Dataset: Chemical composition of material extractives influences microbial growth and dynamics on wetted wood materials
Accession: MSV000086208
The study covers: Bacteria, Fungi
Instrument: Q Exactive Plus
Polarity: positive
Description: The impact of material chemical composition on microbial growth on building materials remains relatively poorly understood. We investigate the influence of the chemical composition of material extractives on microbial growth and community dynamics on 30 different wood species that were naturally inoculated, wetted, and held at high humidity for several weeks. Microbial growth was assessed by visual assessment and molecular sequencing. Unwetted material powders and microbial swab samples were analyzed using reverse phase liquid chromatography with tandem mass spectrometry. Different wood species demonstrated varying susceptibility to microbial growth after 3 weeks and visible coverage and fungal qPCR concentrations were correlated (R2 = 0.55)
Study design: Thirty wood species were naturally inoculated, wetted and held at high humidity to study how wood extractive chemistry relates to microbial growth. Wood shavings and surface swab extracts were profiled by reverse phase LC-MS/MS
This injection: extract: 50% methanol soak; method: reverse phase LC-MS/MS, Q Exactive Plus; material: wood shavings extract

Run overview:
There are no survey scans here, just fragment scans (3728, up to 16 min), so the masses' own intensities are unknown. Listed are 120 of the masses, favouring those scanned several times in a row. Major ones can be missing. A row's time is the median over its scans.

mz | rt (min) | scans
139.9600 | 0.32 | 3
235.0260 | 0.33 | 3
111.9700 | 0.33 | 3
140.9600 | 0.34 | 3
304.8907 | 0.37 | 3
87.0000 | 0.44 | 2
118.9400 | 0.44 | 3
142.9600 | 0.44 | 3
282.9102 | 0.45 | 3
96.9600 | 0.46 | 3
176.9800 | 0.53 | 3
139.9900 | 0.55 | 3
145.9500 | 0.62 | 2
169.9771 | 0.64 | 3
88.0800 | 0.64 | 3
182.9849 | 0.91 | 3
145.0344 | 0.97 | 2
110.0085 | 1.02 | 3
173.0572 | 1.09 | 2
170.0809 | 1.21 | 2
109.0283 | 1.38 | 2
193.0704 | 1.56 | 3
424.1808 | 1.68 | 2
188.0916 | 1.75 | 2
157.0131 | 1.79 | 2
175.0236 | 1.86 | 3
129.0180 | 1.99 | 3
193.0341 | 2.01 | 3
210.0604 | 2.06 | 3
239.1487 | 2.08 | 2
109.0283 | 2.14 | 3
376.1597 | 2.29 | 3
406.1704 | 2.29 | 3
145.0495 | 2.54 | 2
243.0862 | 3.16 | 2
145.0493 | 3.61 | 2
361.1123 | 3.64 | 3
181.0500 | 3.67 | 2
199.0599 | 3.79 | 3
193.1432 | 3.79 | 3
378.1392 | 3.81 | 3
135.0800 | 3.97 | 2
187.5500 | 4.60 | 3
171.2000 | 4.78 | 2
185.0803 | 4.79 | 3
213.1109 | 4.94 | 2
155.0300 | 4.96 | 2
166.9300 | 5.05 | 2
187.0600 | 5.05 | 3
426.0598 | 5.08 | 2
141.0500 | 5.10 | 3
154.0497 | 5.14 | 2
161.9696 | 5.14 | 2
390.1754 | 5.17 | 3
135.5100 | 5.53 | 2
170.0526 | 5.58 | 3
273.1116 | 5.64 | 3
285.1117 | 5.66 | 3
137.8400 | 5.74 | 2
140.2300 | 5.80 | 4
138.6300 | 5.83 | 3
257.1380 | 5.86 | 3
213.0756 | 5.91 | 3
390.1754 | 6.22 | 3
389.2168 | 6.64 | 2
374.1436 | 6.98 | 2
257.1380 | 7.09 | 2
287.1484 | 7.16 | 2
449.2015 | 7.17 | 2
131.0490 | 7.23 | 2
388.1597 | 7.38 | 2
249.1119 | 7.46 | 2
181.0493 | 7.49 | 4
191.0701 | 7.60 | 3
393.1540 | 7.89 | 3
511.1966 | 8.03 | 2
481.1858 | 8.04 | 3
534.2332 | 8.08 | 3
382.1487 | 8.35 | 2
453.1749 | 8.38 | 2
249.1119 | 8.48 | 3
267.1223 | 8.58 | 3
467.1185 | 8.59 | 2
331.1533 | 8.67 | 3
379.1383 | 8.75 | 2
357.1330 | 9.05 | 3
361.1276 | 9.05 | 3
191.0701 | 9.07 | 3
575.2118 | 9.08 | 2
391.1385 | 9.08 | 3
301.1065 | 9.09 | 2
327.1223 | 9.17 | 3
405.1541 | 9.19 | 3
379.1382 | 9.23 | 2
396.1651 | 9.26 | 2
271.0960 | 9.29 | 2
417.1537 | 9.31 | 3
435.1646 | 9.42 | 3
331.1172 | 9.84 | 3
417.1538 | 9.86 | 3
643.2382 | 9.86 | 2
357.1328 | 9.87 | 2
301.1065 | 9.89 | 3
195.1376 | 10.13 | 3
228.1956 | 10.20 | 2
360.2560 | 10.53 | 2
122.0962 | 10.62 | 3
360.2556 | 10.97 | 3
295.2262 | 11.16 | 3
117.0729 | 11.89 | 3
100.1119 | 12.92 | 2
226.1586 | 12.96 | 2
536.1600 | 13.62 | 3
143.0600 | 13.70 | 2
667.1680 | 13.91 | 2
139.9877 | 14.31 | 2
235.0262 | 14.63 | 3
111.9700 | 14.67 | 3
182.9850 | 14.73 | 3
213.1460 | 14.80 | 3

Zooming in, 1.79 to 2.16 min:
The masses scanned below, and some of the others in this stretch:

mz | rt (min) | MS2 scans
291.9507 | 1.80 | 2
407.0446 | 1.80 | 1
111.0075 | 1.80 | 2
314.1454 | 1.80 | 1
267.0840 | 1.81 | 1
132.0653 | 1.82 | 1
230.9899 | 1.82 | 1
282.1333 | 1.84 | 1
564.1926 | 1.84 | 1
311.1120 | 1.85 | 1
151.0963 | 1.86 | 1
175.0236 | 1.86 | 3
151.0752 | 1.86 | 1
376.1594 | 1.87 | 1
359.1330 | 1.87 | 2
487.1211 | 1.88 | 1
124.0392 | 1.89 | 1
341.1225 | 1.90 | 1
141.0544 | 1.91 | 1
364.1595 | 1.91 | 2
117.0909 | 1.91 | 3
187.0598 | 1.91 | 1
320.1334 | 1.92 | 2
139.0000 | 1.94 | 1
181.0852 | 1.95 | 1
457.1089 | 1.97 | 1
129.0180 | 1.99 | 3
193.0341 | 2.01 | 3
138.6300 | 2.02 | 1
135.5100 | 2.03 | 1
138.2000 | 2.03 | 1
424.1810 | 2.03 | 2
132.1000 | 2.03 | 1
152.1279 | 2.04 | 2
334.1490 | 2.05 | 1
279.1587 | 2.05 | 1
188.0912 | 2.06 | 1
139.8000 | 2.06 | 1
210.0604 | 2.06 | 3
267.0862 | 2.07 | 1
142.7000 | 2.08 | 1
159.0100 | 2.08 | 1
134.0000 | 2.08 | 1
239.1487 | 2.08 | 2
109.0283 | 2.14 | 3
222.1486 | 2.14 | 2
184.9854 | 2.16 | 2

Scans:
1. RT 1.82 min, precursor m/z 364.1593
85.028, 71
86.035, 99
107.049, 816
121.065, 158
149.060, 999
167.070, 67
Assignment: Likely formula C15H22O9 ([M+NH4]+, ion C15H26NO9+). Estimated probability 0.98.
Peak formulas, by exact mass: 85.028: C4H5O2+; 107.049: C7H7O+; 121.065: C8H9O+; 149.060: C9H9O2+; 167.070: C9H11O3+

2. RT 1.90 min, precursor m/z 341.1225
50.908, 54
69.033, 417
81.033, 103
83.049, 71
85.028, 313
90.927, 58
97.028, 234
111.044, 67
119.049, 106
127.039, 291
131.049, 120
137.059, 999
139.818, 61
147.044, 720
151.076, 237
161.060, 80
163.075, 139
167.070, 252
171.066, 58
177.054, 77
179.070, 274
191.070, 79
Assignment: Ion formula C16H21O8+; adduct and structure open. Estimated probability 1.00.
Peak formulas, by exact mass: 69.033: C4H5O+; 81.033: C5H5O+; 83.049: C5H7O+; 85.028: C4H5O2+; 97.028: C5H5O2+; 111.044: C6H7O2+; 119.049: C8H7O+; 127.039: C6H7O3+; 131.049: C9H7O+; 137.059: C8H9O2+; 147.044: C9H7O2+; 151.076: C9H11O2+; 161.060: C10H9O2+; 163.075: C10H11O2+; 167.070: C9H11O3+; 171.066: C8H11O4+; 177.054: C10H9O3+; 179.070: C10H11O3+; 191.070: C11H11O3+

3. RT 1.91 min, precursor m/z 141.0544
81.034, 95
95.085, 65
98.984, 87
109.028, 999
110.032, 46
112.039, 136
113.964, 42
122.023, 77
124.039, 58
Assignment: Likely formula C7H8O3 ([M+H]+, ion C7H9O3+). A better scan would help confirm this. Estimated probability 0.92.
Peak formulas, by exact mass: 81.034: C5H5O+ loss of C2H4O2; 109.028: C6H5O2+ loss of CH4O
Candidates for C7H8O3 [M+H]+, with the chance of each: 2-Methoxyhydroquinone, COc1cc(O)ccc1O 0.24; 3-Methoxycatechol, COc1cccc(O)c1O 0.05; 4-methoxybenzene-1,3-diol, COc1ccc(O)cc1O 0.04; 2-methoxyresorcinol, COc1c(O)cccc1O 0.04; methyl (2E,4E)-6-oxohexa-2,4-dienoate, COC(=O)C=CC=CC=O 0.03; other 0.60

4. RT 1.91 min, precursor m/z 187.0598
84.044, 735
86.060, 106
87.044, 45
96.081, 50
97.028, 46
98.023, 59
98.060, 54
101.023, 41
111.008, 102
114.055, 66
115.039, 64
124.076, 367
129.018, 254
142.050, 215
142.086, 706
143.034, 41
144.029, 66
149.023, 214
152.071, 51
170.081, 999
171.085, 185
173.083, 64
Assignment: Ion formula C8H11O5+; adduct and structure open. A better scan would help confirm this. Some main peaks are unassigned, so the spectrum may be mixed.

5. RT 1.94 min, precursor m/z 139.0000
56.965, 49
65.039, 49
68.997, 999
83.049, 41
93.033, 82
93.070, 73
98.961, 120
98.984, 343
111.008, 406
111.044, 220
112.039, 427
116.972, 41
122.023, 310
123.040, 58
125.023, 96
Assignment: Ion formula probably C6H3O4+.

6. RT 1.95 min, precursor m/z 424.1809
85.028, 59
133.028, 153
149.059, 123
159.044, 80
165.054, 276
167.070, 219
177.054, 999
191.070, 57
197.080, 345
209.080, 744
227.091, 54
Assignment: Likely formula C17H26O11 ([M+NH4]+, ion C17H30NO11+). Estimated probability 0.99.
Peak formulas, by exact mass: 85.028: C4H5O2+; 133.028: C8H5O2+; 149.059: C9H9O2+; 159.044: C10H7O2+; 165.054: C9H9O3+; 167.070: C9H11O3+; 177.054: C10H9O3+; 191.070: C11H11O3+; 197.080: C10H13O4+; 209.080: C11H13O4+; 227.091: C11H15O5+
Candidates for C17H26O11 [M+NH4]+, with the chance of each: COc1cc(C(O)C(O)CO)cc(OC)c1OC1OC(CO)C(O)C(O)C1O 0.10; other 0.90

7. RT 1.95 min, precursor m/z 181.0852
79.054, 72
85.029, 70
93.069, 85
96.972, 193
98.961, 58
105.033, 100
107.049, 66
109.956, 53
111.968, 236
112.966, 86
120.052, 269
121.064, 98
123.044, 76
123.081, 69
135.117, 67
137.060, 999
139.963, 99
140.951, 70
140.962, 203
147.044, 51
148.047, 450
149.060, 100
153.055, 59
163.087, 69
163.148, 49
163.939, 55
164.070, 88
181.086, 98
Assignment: Likely formula C10H12O3 ([M+H]+, ion C10H13O3+).

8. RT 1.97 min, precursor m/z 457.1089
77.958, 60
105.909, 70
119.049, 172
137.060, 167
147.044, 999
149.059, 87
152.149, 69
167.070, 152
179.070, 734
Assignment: Formula candidates: C18H21N2O12+, score 0.48; C21H22NaO10+, score 0.22.

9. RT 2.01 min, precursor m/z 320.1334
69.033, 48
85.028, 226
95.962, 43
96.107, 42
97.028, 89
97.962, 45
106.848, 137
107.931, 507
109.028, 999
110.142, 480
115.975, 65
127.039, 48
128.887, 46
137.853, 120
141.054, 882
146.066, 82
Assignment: Likely formula C13H18O8 ([M+NH4]+, ion C13H22NO8+). Estimated probability 0.72.
Peak formulas, by exact mass: 69.033: C4H5O+; 85.028: C4H5O2+; 97.028: C5H5O2+; 109.028: C6H5O2+; 127.039: C6H7O3+; 141.054: C7H9O3+
Candidates for C13H18O8 [M+NH4]+, with the chance of each: COc1ccc(O)c(OC2OC(CO)C(O)C(O)C2O)c1 0.05; COc1cc(O)cc(OC2OC(CO)C(O)C(O)C2O)c1 0.05; Tachioside, COc1cc(OC2OC(CO)C(O)C(O)C2O)ccc1O 0.03; other 0.87

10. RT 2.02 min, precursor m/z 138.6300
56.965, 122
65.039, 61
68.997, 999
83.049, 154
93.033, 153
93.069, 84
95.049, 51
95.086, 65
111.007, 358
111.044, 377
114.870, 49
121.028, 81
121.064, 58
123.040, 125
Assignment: Not annotated.

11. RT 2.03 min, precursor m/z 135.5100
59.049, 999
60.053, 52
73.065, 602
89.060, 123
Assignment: No annotation.

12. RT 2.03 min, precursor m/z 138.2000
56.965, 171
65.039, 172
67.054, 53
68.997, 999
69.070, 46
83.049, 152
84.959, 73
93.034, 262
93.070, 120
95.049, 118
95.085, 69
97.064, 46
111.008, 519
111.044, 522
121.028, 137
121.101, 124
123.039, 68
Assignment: No annotation.

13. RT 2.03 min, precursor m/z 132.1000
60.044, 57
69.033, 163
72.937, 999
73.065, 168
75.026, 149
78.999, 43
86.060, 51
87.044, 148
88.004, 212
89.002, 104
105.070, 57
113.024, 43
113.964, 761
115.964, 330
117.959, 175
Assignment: Small ions: 87.044 C4H7O2+, 86.060 C4H8NO+, 60.044 C2H6NO+.

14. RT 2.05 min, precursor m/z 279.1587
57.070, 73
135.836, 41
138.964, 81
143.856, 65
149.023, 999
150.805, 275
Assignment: Likely formula C16H22O4 ([M+H]+, ion C16H23O4+). Estimated probability 0.91. Class: Benzene and substituted derivatives.
Peak formulas, by exact mass: 57.070: C4H9+; 149.023: C8H5O3+
Candidates for C16H22O4 [M+H]+, with the chance of each: Dibutyl phthalate, CCCCOC(=O)c1ccccc1C(=O)OCCCC 0.43; Diisobutyl phthalate, CC(C)COC(=O)c1ccccc1C(=O)OCC(C)C 0.07; MEHP, CCCCC(CC)COC(=O)c1ccccc1C(=O)O 0.04; Octyl hydrogen phthalate, CCCCCCCCOC(=O)c1ccccc1C(=O)O 0.03; other 0.43

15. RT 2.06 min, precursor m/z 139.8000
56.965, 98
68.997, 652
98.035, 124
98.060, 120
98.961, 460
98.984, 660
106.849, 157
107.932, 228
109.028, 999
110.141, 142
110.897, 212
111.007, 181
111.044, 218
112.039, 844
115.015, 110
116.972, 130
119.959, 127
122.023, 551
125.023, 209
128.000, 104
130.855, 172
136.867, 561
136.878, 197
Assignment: No confident match or formula.

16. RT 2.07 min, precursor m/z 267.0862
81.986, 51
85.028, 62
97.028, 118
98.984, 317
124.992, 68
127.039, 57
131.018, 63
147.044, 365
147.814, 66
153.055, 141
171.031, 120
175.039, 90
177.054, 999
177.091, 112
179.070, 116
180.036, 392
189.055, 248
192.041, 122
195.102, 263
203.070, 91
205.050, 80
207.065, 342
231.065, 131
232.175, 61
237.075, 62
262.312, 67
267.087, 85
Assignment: Ion formula probably C13H15O6+. Estimated probability 0.64.
Peak formulas, by exact mass: 85.028: C4H5O2+; 97.028: C5H5O2+; 127.039: C6H7O3+; 147.044: C9H7O2+; 153.055: C8H9O3+; 175.039: C10H7O3+ loss of C3H8O3; 177.054: C10H9O3+ loss of C3H6O3; 177.091: C11H13O2+ loss of C2H2O4; 179.070: C10H11O3+ loss of C3H4O3; 189.055: C11H9O3+ loss of C2H6O3; 192.041: C10H8O4+•; 195.102: C11H15O3+ loss of C2O3; 203.070: C12H11O3+ loss of CH2O2 + H2O; 205.050: C11H9O4+ loss of C2H6O2; 207.065: C11H11O4+ loss of C2H4O2; 231.065: C13H11O4+ loss of 2 H2O; 237.075: C12H13O5+ loss of CH2O; 267.087: precursor

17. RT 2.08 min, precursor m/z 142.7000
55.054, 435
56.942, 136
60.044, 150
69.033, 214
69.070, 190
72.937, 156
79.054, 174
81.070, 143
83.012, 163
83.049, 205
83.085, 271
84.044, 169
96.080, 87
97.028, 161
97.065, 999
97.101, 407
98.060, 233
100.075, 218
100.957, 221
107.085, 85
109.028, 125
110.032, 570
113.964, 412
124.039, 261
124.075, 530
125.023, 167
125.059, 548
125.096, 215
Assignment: Not annotated.

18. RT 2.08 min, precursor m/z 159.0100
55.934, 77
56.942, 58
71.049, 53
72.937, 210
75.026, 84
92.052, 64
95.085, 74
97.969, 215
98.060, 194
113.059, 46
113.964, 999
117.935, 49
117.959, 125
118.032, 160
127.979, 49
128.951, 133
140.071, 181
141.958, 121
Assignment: Reads as inorganic or metal-containing ion. Estimated probability 0.80.

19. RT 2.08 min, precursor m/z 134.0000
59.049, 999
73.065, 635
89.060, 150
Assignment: No confident match or formula.

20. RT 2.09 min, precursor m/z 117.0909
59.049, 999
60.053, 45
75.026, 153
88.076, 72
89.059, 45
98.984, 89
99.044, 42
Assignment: Ion formula C6H13O2+; adduct and structure open. Estimated probability 0.99.
Peak formulas, by exact mass: 59.049: C3H7O+ loss of C3H6O; 89.059: C4H9O2+ loss of C2H4

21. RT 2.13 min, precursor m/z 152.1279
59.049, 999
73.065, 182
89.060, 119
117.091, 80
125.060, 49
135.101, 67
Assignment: Likely formula C6H14O3 ([M+NH4]+, ion C6H18NO3+). Estimated probability 0.97. Class: Organooxygen compounds.
Peak formulas, by exact mass: 59.049: C3H7O+; 73.065: C4H9O+; 89.060: C4H9O2+; 117.091: C6H13O2+ loss of H2O + NH3; 135.101: C6H15O3+ loss of NH3

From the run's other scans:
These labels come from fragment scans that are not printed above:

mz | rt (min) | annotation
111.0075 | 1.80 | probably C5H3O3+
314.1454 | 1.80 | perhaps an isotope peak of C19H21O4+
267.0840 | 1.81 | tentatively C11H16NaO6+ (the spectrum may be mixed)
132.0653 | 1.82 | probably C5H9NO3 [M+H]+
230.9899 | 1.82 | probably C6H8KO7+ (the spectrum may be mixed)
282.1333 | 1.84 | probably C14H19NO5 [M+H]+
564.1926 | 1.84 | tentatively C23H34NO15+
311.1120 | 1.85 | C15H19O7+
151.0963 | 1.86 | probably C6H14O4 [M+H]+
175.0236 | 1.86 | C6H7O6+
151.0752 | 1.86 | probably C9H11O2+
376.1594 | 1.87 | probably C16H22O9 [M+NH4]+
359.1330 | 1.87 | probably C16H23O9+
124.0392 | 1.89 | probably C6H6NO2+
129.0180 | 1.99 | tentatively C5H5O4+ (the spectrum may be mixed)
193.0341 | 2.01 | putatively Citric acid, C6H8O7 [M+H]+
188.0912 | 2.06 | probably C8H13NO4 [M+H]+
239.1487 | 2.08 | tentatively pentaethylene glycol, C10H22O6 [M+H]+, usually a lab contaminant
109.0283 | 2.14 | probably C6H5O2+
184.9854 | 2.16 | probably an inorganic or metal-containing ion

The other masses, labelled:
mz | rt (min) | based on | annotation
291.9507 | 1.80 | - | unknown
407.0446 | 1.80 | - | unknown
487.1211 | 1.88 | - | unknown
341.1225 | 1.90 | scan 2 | C16H21O8+
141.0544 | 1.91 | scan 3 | probably C7H8O3 [M+H]+
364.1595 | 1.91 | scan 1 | probably C15H22O9 [M+NH4]+
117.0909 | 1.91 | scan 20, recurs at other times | C6H13O2+ (perhaps background, or a peak's tail)
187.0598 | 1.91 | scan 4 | probably C8H11O5+ (the spectrum may be mixed)
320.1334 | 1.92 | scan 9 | probably C13H18O8 [M+NH4]+
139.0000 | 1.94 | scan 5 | tentatively C6H3O4+
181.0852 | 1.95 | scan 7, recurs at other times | probably C10H12O3 [M+H]+ (perhaps background, or a peak's tail)
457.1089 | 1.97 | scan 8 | unknown
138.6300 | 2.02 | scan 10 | unknown
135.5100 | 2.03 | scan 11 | unknown
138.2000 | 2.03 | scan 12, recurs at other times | unknown (perhaps background, or a peak's tail)
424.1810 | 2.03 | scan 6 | probably C17H26O11 [M+NH4]+
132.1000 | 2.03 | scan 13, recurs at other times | unknown (perhaps background, or a peak's tail)
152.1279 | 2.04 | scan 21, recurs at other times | probably C6H14O3 [M+NH4]+ (perhaps background, or a peak's tail)
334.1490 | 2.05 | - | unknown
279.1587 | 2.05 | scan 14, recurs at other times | probably C16H22O4 [M+H]+ (perhaps background, or a peak's tail)
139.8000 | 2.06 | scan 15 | unknown
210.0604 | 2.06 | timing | probably [M+NH4]+ of the molecule that gives 193.0341 (putatively Citric acid)
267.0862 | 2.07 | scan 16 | tentatively C13H15O6+
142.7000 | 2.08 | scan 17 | unknown
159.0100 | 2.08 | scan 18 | probably an inorganic or metal-containing ion
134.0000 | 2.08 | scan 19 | unknown
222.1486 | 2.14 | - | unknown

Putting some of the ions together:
- At 2.01 min, 2 masses probably come from one molecule, putatively Citric acid (C6H8O7): 193.0341 [M+H]+ and 210.0604 [M+NH4]+.